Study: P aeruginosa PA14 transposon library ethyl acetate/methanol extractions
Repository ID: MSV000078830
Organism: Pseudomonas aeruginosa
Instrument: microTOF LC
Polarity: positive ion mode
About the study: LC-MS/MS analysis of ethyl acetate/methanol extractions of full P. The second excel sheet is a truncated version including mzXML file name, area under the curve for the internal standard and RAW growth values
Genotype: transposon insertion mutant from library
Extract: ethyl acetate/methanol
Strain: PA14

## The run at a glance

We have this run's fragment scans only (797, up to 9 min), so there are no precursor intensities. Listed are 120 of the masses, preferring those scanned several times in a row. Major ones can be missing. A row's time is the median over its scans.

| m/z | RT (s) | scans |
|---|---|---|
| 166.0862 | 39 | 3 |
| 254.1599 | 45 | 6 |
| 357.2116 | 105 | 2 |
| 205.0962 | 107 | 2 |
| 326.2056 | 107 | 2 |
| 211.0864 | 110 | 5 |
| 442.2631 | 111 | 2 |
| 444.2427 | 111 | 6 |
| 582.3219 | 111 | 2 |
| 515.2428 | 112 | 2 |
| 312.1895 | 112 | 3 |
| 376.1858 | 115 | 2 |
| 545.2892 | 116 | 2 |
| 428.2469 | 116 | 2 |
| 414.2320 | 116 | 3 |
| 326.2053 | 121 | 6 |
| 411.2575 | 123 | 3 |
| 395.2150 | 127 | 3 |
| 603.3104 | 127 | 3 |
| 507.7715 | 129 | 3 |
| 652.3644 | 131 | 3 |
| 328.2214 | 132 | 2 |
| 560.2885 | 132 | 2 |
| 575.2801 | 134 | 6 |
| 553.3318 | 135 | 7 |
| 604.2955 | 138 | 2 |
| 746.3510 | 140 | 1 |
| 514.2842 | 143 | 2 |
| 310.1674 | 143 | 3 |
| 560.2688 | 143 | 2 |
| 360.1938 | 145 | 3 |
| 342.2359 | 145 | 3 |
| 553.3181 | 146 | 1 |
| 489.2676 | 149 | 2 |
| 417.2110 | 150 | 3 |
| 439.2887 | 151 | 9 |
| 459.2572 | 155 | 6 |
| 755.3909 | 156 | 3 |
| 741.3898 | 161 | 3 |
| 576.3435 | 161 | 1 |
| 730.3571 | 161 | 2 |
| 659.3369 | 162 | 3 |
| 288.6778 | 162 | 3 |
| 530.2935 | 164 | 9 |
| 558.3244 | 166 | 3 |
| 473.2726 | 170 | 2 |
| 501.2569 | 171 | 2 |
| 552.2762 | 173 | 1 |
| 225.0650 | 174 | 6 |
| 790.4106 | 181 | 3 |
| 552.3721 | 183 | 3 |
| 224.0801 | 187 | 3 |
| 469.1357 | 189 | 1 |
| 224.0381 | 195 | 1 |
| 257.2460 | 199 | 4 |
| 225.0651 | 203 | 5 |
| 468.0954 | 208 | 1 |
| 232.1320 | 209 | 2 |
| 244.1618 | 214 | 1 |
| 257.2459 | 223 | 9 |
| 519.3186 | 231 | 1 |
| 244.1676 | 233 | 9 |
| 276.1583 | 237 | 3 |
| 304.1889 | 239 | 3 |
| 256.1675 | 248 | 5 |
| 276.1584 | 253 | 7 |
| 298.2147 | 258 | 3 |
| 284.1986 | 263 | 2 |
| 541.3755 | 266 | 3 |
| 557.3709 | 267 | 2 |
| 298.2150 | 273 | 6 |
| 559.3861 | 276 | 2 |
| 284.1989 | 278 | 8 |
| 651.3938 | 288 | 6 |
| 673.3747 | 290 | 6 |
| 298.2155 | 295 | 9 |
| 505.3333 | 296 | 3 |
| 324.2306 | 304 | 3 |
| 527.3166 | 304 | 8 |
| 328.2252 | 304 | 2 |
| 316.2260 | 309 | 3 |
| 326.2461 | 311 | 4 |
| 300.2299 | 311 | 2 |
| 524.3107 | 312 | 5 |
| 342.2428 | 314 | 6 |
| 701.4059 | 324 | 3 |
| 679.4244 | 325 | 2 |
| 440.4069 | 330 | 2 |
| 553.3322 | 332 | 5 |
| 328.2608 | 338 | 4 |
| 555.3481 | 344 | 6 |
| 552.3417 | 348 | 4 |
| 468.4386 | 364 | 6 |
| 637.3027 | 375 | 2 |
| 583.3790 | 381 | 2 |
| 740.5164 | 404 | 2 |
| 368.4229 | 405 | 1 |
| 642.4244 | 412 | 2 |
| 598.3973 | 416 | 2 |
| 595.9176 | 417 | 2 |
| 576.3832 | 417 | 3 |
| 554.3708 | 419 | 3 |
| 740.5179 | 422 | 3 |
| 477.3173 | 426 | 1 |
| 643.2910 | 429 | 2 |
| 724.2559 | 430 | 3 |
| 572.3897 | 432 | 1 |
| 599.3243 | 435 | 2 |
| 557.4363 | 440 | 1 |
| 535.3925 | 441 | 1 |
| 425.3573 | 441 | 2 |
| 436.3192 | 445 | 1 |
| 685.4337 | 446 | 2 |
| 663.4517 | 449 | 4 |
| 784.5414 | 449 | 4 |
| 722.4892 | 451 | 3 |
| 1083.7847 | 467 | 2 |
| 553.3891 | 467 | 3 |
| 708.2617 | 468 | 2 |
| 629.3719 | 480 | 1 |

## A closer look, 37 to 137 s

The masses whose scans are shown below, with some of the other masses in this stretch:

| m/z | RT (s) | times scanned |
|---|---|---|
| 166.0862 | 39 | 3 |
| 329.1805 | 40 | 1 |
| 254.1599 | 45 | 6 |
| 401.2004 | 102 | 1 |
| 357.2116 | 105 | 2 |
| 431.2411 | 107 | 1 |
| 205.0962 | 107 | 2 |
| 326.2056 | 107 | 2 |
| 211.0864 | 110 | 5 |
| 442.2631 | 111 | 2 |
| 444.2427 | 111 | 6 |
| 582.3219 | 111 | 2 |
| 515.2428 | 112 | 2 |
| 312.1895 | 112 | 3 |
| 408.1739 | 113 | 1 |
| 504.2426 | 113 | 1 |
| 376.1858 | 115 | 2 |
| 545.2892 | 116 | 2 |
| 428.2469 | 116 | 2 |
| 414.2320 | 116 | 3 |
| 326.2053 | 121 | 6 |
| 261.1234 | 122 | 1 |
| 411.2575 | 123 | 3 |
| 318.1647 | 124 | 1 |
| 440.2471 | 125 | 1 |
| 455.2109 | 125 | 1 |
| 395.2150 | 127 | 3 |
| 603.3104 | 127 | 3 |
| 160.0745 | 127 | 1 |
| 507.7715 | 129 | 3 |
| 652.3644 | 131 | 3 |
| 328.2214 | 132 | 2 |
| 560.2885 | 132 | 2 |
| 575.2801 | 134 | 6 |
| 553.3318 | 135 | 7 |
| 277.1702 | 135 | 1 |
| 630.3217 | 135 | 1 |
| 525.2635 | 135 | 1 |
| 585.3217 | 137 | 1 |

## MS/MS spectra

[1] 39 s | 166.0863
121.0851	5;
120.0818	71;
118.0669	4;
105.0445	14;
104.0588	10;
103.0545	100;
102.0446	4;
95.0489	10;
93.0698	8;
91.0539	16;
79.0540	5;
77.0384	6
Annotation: [M+H]+ of C9H11NO2; best candidate, uncertain: Phenylalanine, NC(Cc1ccccc1)C(=O)O.
Annotated peaks:
  m/z 77.0384 C6H5+ loss of C3H7NO2
  m/z 79.0540 C6H7+ loss of C3H5NO2
  m/z 91.0539 C7H7+ loss of C2H5NO2
  m/z 93.0698 C7H9+ loss of C2H3NO2
  m/z 95.0489 C6H7O+ loss of C3H5NO
  m/z 103.0545 C8H7+ loss of CH5NO2
  m/z 118.0669 C8H8N+ loss of CH4O2
  m/z 120.0818 C8H10N+ loss of CH2O2
Structure candidates for C9H11NO2 [M+H]+, most likely first:
  Phenylalanine, NC(Cc1ccccc1)C(=O)O, p=0.67
  not listed, p=0.33

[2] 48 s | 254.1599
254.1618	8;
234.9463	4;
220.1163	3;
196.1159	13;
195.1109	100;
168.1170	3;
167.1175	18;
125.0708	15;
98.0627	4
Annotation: Ion formula probably C11H20N5O2+. This scan alone may not settle the call.
Annotated peaks:
  m/z 125.0708 C6H9N2O+ loss of C5H11N3O
  m/z 167.1175 C9H15N2O+ loss of C2H5N3O
  m/z 254.1618 C11H20N5O2+ precursor
Structure candidates for C11H19N5O2 [M+H]+, most likely first:
  Verpacamide A, NC(N)=NCCCC1NC(=O)C2CCCN2C1=O, p=0.21
  not listed, p=0.79

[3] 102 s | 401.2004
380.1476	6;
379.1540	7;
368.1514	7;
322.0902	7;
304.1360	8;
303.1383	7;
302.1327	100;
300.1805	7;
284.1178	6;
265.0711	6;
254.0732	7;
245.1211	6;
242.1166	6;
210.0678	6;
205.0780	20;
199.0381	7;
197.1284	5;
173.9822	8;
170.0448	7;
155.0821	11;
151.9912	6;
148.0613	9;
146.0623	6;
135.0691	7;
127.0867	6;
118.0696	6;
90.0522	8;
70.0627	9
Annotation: Likely formula C17H28N4O7 ([M+H]+, ion C17H29N4O7+). This scan alone may not settle the call.
Annotated peaks:
  m/z 127.0867 C6H11N2O+
  m/z 148.0613 C5H10NO4+
  m/z 155.0821 C7H11N2O2+
  m/z 170.0448 C7H8NO4+
  m/z 197.1284 C10H17N2O2+
  m/z 199.0381 C12H7O3+
  m/z 205.0780 C14H9N2+
  m/z 242.1166 C15H16NO2+
  m/z 300.1805 C15H26NO5+ loss of C2H3N3O2
  m/z 302.1327 C12H20N3O6+ loss of C5H9NO
Structure candidates for C17H28N4O7 [M+H]+, most likely first:
  CC(C)C(N)C(=O)N1CCCC1C(=O)NCC(=O)NC(CCC(=O)O)C(=O)O (in silico), p=0.16
  not listed, p=0.84

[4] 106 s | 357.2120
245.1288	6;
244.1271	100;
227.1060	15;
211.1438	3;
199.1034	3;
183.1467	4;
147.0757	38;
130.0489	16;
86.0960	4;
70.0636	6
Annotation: [M+H]+ of C16H28N4O5; a weak lead is Ile-Pro-Gln, CCC(C)C(N)C(=O)N1CCCC1C(=O)NC(CCC(N)=O)C(=O)O or something close to it.
Annotated peaks:
  m/z 70.0636 C4H8N+
  m/z 86.0960 C5H12N+
  m/z 130.0489 C5H8NO3+
  m/z 147.0757 C5H11N2O3+
  m/z 244.1271 C10H18N3O4+ loss of C6H11NO
Structure candidates for C16H28N4O5 [M+H]+, most likely first:
  Ile-Pro-Gln, CCC(C)C(N)C(=O)N1CCCC1C(=O)NC(CCC(N)=O)C(=O)O, p=0.38
  Leu-Pro-Gln, CC(C)CC(N)C(=O)N1CCCC1C(=O)NC(CCC(N)=O)C(=O)O, p=0.20
  not listed, p=0.42

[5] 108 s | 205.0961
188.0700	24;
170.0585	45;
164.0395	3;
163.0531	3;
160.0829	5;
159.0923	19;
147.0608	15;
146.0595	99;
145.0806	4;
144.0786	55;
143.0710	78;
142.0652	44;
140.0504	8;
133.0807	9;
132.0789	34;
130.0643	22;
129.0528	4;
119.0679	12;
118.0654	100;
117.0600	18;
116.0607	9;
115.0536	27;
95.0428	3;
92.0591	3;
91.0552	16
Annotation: [M+H]+ of C11H12N2O2, probably Tryptophan, NC(Cc1c[nH]c2ccccc12)C(=O)O.
Annotated peaks:
  m/z 91.0552 C7H7+ loss of C4H6N2O2
  m/z 115.0536 C9H7+ loss of C2H6N2O2
  m/z 118.0654 C8H8N+ loss of C3H5NO2
  m/z 130.0643 C9H8N+ indolylmethyl (quinolinium)
  m/z 132.0789 C9H10N+ loss of C2H3NO2
  m/z 140.0504 C10H6N+
  m/z 142.0652 C10H8N+ loss of CH5NO2
  m/z 146.0595 C9H8NO+ loss of C2H5NO
  m/z 159.0923 C10H11N2+ tryptophan immonium
  m/z 170.0585 C11H8NO+ loss of H2O + NH3
  m/z 188.0700 C11H10NO2+ loss of NH3
Structure candidates for C11H12N2O2 [M+H]+, most likely first:
  Tryptophan, NC(Cc1c[nH]c2ccccc12)C(=O)O, p=0.71
  not listed, p=0.29

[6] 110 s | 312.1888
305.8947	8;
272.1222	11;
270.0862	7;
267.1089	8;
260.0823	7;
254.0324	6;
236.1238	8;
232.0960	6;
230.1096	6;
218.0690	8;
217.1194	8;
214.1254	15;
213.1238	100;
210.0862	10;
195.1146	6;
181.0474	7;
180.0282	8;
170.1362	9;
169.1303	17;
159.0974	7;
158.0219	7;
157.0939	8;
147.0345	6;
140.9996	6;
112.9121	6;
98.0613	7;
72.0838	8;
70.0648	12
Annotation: [M+H]+ of C15H25N3O4; probably Val-pro-pro, CC(C)C(N)C(=O)N1CCCC1C(=O)N1CCCC1C(=O)O or a near isomer.
Annotated peaks:
  m/z 70.0648 C4H8N+
  m/z 98.0613 C5H8NO+
  m/z 195.1146 C10H15N2O2+ loss of C5H11NO2
  m/z 210.0862 C9H12N3O3+ loss of C6H14O
  m/z 213.1238 C10H17N2O3+ loss of C5H9NO
  m/z 217.1194 C9H17N2O4+ loss of C6H9N

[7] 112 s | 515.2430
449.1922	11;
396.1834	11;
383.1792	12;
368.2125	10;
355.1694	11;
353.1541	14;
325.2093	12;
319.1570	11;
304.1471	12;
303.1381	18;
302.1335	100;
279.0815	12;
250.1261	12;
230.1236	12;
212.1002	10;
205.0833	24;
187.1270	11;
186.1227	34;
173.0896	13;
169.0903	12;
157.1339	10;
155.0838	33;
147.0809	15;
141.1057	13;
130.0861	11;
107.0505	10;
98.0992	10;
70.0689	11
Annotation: Likely formula C21H34N6O9 ([M+H]+, ion C21H35N6O9+). Class: Carboxylic acids and derivatives. This scan alone may not settle the call.
Annotated peaks:
  m/z 107.0505 C7H7O+
  m/z 130.0861 C6H12NO2+
  m/z 147.0809 C10H11O+
  m/z 155.0838 C12H11+
  m/z 157.1339 C8H17N2O+
  m/z 186.1227 C8H16N3O2+
  m/z 230.1236 C8H16N5O3+
  m/z 250.1261 C10H20NO6+
  m/z 368.2125 C13H30N5O7+ loss of C8H5NO2
Structure candidates for C21H34N6O9 [M+H]+, most likely first:
  CC(C)C(NC(=O)C(N)CC(N)=O)C(=O)N1CCCC1C(=O)NCC(=O)NC(CCC(=O)O)C(=O)O (in silico), p=0.19
  not listed, p=0.81

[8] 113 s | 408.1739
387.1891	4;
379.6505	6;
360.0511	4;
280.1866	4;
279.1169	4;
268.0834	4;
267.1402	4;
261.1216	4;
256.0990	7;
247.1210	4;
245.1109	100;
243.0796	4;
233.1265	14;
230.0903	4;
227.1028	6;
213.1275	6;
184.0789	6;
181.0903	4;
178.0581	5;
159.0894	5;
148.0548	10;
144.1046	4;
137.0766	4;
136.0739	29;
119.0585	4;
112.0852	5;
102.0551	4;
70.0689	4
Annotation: Ion formula probably C19H26N3O7+.
Annotated peaks:
  m/z 102.0551 C4H8NO2+
  m/z 112.0852 C5H10N3+
  m/z 136.0739 C8H10NO+
  m/z 213.1275 C15H17O+ loss of C4H9N3O6
  m/z 227.1028 C10H15N2O4+ loss of C9H11NO3
  m/z 233.1265 C13H17N2O2+ loss of C6H9NO5
  m/z 245.1109 C10H17N2O5+ loss of C9H9NO2
  m/z 247.1210 C17H15N2+
  m/z 261.1216 C14H17N2O3+ loss of C5H9NO4
  m/z 267.1402 C18H19O2+ loss of CH7N3O5
  m/z 268.0834 C12H14NO6+ loss of C7H12N2O
  m/z 279.1169 C10H19N2O7+ loss of C9H7N
Structure candidates for C19H25N3O7 [M+H]+, most likely first:
  Tyr-Pro-Glu, NC(Cc1ccc(O)cc1)C(=O)N1CCCC1C(=O)NC(CCC(=O)O)C(=O)O, p=0.32
  not listed, p=0.68

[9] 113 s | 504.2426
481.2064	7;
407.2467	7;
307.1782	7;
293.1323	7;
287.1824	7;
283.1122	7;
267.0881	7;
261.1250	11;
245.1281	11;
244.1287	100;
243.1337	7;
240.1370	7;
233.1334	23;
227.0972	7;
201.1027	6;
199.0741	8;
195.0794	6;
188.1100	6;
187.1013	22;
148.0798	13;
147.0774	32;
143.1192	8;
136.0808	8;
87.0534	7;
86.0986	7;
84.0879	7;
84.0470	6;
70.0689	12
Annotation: Likely formula C24H33N5O7 ([M+H]+, ion C24H34N5O7+). This scan alone may not settle the call.
Annotated peaks:
  m/z 143.1192 C7H15N2O+
  m/z 147.0774 C5H11N2O3+
  m/z 195.0794 C14H11O+
  m/z 199.0741 C13H11O2+
  m/z 201.1027 C12H13N2O+
  m/z 227.0972 C5H15N4O6+
  m/z 233.1334 C18H17+
  m/z 243.1337 C11H19N2O4+
  m/z 244.1287 C10H18N3O4+
  m/z 245.1281 C14H17N2O2+
  m/z 283.1122 C21H15O+
Structure candidates for C24H33N5O7 [M+H]+, most likely first:
  NC(=O)CCC(NC(=O)C1CCCN1C(=O)C(Cc1ccc(O)cc1)NC(=O)C1CCCN1)C(=O)O (in silico), p=0.18
  not listed, p=0.82

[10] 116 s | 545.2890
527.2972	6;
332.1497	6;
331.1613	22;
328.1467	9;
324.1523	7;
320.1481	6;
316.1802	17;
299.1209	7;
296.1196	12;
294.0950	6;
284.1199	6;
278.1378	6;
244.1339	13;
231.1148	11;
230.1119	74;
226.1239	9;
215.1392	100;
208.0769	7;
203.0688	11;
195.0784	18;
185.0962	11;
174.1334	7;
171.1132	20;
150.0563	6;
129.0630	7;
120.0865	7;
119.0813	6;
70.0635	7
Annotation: Likely formula C23H40N6O9 ([M+H]+, ion C23H41N6O9+). This scan alone may not settle the call.
Annotated peaks:
  m/z 70.0635 C4H8N+
  m/z 119.0813 C4H11N2O2+
  m/z 150.0563 C8H8NO2+
  m/z 171.1132 C8H15N2O2+
  m/z 174.1334 C6H16N5O+
  m/z 185.0962 C13H13O+
  m/z 208.0769 C14H10NO+
  m/z 215.1392 C10H19N2O3+
  m/z 226.1239 C15H16NO+
  m/z 244.1339 C15H18NO2+
  m/z 316.1802 C9H26N5O7+
  m/z 331.1613 C13H23N4O6+
Structure candidates for C23H40N6O9 [M+H]+, most likely first:
  CC(C)C(NC(=O)C1CCCN1C(=O)C(NC(=O)C(CCC(N)=O)NC(=O)C(N)C(C)O)C(C)O)C(=O)O (in silico), p=0.19
  not listed, p=0.81

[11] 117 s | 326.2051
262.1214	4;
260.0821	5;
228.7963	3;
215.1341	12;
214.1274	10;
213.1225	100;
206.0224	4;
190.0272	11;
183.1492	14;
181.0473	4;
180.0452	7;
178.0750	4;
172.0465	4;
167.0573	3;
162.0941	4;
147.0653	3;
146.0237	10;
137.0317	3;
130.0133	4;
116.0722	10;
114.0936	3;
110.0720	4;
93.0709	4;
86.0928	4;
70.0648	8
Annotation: Ion formula probably C16H28N3O4+.
Annotated peaks:
  m/z 70.0648 C4H8N+
  m/z 93.0709 C7H9+
  m/z 110.0720 C5H8N3+
  m/z 116.0722 C5H10NO2+
  m/z 183.1492 C10H19N2O+ loss of C6H9NO3
  m/z 213.1225 C10H17N2O3+ loss of C6H11NO
Structure candidates for C16H27N3O4 [M+H]+, most likely first:
  Ile-Pro-Pro, CCC(C)C(N)C(=O)N1CCCC1C(=O)N1CCCC1C(=O)O, p=0.37
  Leu-Pro-Pro, CC(C)CC(N)C(=O)N1CCCC1C(=O)N1CCCC1C(=O)O, p=0.14
  not listed, p=0.49

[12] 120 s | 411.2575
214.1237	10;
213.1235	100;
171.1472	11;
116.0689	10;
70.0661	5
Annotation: Ion formula probably C20H35N4O5+. This scan alone may not settle the call.
Annotated peaks:
  m/z 70.0661 C4H8N+
  m/z 171.1472 C9H19N2O+
  m/z 213.1235 C10H17N2O3+ loss of C10H18N2O2
  m/z 214.1237 C14H16NO+
Structure candidates for C20H34N4O5 [M+H]+, most likely first:
  CC(C)C(N)C(=O)NC(C(=O)N1CCCC1C(=O)N1CCCC1C(=O)O)C(C)C, p=0.43
  not listed, p=0.57

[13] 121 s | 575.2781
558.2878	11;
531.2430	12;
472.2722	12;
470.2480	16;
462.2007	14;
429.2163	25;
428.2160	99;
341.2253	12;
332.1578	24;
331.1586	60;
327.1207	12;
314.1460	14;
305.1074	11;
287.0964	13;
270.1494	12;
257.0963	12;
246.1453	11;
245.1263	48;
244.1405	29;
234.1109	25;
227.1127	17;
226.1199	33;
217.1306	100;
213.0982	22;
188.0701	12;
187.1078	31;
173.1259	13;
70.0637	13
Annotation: [M+H]+ of C27H38N6O8; a weak lead is NC(=O)CCC(NC(=O)C1CCCN1C(=O)C1CCCN1C(=O)C(N)Cc1ccccc1)C(=O)NC(CO)C(=O)O or something close to it. Class: Polypeptides. This scan alone may not settle the call.
Annotated peaks:
  m/z 70.0637 C4H8N+
  m/z 187.1078 C8H15N2O3+
  m/z 188.0701 C11H10NO2+
  m/z 217.1306 C8H17N4O3+
  m/z 244.1405 C9H18N5O3+
  m/z 246.1453 C10H20N3O4+
  m/z 270.1494 C17H20NO2+
  m/z 314.1460 C12H20N5O5+
  m/z 470.2480 C22H36N3O8+ loss of C5H3N3
  m/z 531.2430 C26H35N4O8+ loss of CH4N2

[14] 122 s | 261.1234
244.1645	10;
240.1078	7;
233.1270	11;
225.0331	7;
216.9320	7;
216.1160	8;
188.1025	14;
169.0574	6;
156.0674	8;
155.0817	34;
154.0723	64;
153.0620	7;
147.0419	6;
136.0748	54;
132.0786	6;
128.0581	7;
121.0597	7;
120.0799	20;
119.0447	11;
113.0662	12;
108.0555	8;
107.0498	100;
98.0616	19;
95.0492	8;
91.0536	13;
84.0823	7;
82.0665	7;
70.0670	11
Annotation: [M+H]+ of C14H16N2O3; probably cyclo(tyrosyl-prolyl), O=C1NC(Cc2ccc(O)cc2)C(=O)N2CCCC12 or a near isomer.
Annotated peaks:
  m/z 70.0670 C4H8N+ loss of C10H9NO3
  m/z 82.0665 C5H8N+ loss of C9H9NO3
  m/z 84.0823 C5H10N+ loss of C9H7NO3
  m/z 91.0536 C7H7+ loss of C7H10N2O3
  m/z 95.0492 C6H7O+ loss of C8H10N2O2
  m/z 98.0616 C5H8NO+ loss of C9H9NO2
  m/z 107.0498 C7H7O+ loss of C7H10N2O2
  m/z 119.0447 C3H7N2O3+ loss of C11H10
  m/z 120.0799 C8H10N+ loss of C6H7NO3
  m/z 121.0597 C3H9N2O3+ loss of C11H8
  m/z 136.0748 C8H10NO+ loss of C6H7NO2
  m/z 155.0817 C7H11N2O2+ loss of C7H6O
  m/z 233.1270 C13H17N2O2+ loss of CO

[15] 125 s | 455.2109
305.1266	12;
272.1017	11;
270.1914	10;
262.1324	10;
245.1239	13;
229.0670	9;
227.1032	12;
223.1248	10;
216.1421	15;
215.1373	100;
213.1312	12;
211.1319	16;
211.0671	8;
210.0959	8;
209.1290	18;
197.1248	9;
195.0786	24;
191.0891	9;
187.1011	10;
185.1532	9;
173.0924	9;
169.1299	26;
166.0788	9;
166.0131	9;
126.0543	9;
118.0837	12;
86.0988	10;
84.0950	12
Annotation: Likely formula C20H30N4O8 ([M+H]+, ion C20H31N4O8+). This scan alone may not settle the call.
Annotated peaks:
  m/z 126.0543 C6H8NO2+
  m/z 166.0131 C7H4NO4+
  m/z 173.0924 C7H13N2O3+
  m/z 185.1532 C11H21O2+
  m/z 197.1248 C5H17N4O4+
  m/z 209.1290 C11H17N2O2+
  m/z 210.0959 C7H16NO6+
  m/z 211.0671 C4H11N4O6+
  m/z 211.1319 C12H19O3+
  m/z 215.1373 C10H19N2O3+
  m/z 223.1248 C15H15N2+
  m/z 227.1032 C10H15N2O4+
  m/z 245.1239 C9H17N4O4+
  m/z 262.1324 C17H16N3+
Structure candidates for C20H30N4O8 [M+H]+, most likely first:
  CC(C)C(NC(=O)C1CCCN1C(=O)C(CCC(=O)O)NC(=O)C1CCC(=O)N1)C(=O)O (in silico), p=0.13
  not listed, p=0.87

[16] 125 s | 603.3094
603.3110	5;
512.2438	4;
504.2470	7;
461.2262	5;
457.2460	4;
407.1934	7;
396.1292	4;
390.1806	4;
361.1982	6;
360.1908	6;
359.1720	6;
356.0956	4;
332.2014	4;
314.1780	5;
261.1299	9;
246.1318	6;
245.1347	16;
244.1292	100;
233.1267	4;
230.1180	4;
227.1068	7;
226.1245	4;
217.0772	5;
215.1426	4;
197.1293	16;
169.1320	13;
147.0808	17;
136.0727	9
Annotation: [M+H]+ of C29H42N6O8; probably CC(C)C(N)C(=O)N1CCCC1C(=O)NC(Cc1ccc(O)cc1)C(=O)N1CCCC1C(=O)NC(CCC(N)=O)C(=O)O or a near isomer.
Annotated peaks:
  m/z 136.0727 C3H10N3O3+
  m/z 147.0808 C10H11O+
  m/z 197.1293 C10H17N2O2+
  m/z 215.1426 C15H19O+
  m/z 227.1068 C15H15O2+
  m/z 244.1292 C10H18N3O4+
  m/z 390.1806 C18H24N5O5+
  m/z 457.2460 C24H33N4O5+ loss of C5H10N2O3
  m/z 461.2262 C24H33N2O7+ loss of C5H10N4O
  m/z 504.2470 C24H34N5O7+ loss of C5H9NO
  m/z 603.3110 C29H43N6O8+ precursor

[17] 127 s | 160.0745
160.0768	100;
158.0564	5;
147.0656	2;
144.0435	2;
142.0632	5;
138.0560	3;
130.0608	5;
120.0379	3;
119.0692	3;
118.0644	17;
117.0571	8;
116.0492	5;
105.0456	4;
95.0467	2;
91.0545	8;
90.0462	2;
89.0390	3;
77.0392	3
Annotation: Likely formula C10H9NO ([M+H]+, ion C10H10NO+).
Annotated peaks:
  m/z 77.0392 C6H5+ loss of C4H5NO
  m/z 89.0390 C7H5+ loss of C3H5NO
  m/z 91.0545 C7H7+ loss of C3H3NO
  m/z 116.0492 C8H6N+ loss of C2H4O
  m/z 118.0644 C8H8N+ loss of C2H2O
  m/z 142.0632 C10H8N+ loss of H2O
  m/z 144.0435 C9H6NO+ loss of CH4
  m/z 160.0768 C10H10NO+ precursor

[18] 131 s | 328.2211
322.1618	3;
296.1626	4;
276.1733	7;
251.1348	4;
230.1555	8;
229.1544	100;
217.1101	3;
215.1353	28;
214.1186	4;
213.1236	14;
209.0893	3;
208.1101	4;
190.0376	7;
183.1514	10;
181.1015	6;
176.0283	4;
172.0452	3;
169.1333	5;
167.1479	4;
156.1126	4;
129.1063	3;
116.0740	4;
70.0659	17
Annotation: Likely formula C16H29N3O4 ([M+H]+, ion C16H30N3O4+).
Annotated peaks:
  m/z 70.0659 C4H8N+
  m/z 169.1333 C9H17N2O+ loss of C7H13NO3
  m/z 181.1015 C14H13+
  m/z 213.1236 C10H17N2O3+ loss of C6H13NO
  m/z 214.1186 C9H16N3O3+ loss of C7H14O
  m/z 229.1544 C11H21N2O3+ loss of C5H9NO
  m/z 276.1733 C15H22N3O2+
Structure candidates for C16H29N3O4 [M+H]+, most likely first:
  Diprotin B, CC(C)CC(NC(=O)C1CCCN1C(=O)C(N)C(C)C)C(=O)O, p=0.14
  CCC(C)C(NC(=O)C1CCCN1C(=O)C(N)C(C)C)C(=O)O, p=0.10
  not listed, p=0.76

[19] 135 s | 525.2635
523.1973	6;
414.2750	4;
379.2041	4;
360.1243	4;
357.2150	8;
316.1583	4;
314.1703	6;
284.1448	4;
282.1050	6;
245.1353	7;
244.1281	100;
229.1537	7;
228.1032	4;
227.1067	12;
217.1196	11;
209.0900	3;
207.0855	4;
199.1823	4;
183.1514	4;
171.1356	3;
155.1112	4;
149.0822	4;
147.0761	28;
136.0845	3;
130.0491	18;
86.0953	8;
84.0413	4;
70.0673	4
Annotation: Ion formula probably C23H37N6O8+. This scan alone may not settle the call.
Annotated peaks:
  m/z 86.0953 C5H12N+
  m/z 130.0491 C5H8NO3+
  m/z 147.0761 C5H11N2O3+
  m/z 199.1823 C11H23N2O+
  m/z 227.1067 C15H15O2+
  m/z 229.1537 C11H21N2O3+
  m/z 244.1281 C10H18N3O4+
  m/z 379.2041 C16H31N2O8+ loss of C7H6N4

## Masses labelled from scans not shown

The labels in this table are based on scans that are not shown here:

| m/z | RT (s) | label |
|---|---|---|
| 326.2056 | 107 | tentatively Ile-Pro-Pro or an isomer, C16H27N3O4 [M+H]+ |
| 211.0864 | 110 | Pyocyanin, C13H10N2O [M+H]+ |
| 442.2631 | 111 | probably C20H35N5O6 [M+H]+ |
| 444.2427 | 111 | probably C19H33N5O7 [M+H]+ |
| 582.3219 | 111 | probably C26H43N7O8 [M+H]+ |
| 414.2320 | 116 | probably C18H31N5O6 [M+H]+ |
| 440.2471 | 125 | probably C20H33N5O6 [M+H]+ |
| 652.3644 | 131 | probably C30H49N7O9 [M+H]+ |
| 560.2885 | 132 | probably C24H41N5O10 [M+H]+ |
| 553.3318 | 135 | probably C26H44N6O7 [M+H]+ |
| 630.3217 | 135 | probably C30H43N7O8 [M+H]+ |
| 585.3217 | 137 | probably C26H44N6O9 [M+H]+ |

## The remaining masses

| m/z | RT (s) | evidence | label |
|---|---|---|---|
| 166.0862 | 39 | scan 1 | tentatively Phenylalanine, C9H11NO2 [M+H]+ |
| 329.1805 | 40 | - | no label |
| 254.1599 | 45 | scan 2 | tentatively C11H20N5O2+ |
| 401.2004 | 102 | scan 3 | probably C17H28N4O7 [M+H]+ |
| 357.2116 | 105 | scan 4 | tentatively Ile-Pro-Gln or an isomer, C16H28N4O5 [M+H]+ |
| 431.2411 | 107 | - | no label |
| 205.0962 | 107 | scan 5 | likely Tryptophan, C11H12N2O2 [M+H]+ |
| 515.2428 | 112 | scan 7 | probably C21H34N6O9 [M+H]+ |
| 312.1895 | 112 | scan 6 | likely Val-pro-pro or an isomer, C15H25N3O4 [M+H]+ |
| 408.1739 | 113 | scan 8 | tentatively C19H26N3O7+ |
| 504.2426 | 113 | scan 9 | probably C24H33N5O7 [M+H]+ |
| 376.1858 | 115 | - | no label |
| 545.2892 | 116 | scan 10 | probably C23H40N6O9 [M+H]+ |
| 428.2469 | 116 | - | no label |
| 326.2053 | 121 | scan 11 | tentatively C16H28N3O4+ |
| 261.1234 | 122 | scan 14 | likely cyclo(tyrosyl-prolyl) or an isomer, C14H16N2O3 [M+H]+ |
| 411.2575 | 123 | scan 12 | tentatively C20H35N4O5+ |
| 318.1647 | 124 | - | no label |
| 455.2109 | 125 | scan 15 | probably C20H30N4O8 [M+H]+ |
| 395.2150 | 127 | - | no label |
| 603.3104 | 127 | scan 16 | likely CC(C)C(N)C(=O)N1CCCC1C(=O)NC(Cc1ccc(O)cc1)C(=O)N1CCCC1C(=O)NC(CCC(N)=O)C(=O)O or an isomer, C29H42N6O8 [M+H]+ |
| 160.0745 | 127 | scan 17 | probably C10H9NO [M+H]+ |
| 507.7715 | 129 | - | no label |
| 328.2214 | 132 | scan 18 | probably C16H29N3O4 [M+H]+ |
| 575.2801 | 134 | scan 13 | tentatively NC(=O)CCC(NC(=O)C1CCCN1C(=O)C1CCCN1C(=O)C(N)Cc1ccccc1)C(=O)NC(CO)C(=O)O or an isomer, C27H38N6O8 [M+H]+ |
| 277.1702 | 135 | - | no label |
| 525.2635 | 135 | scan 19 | tentatively C23H37N6O8+ |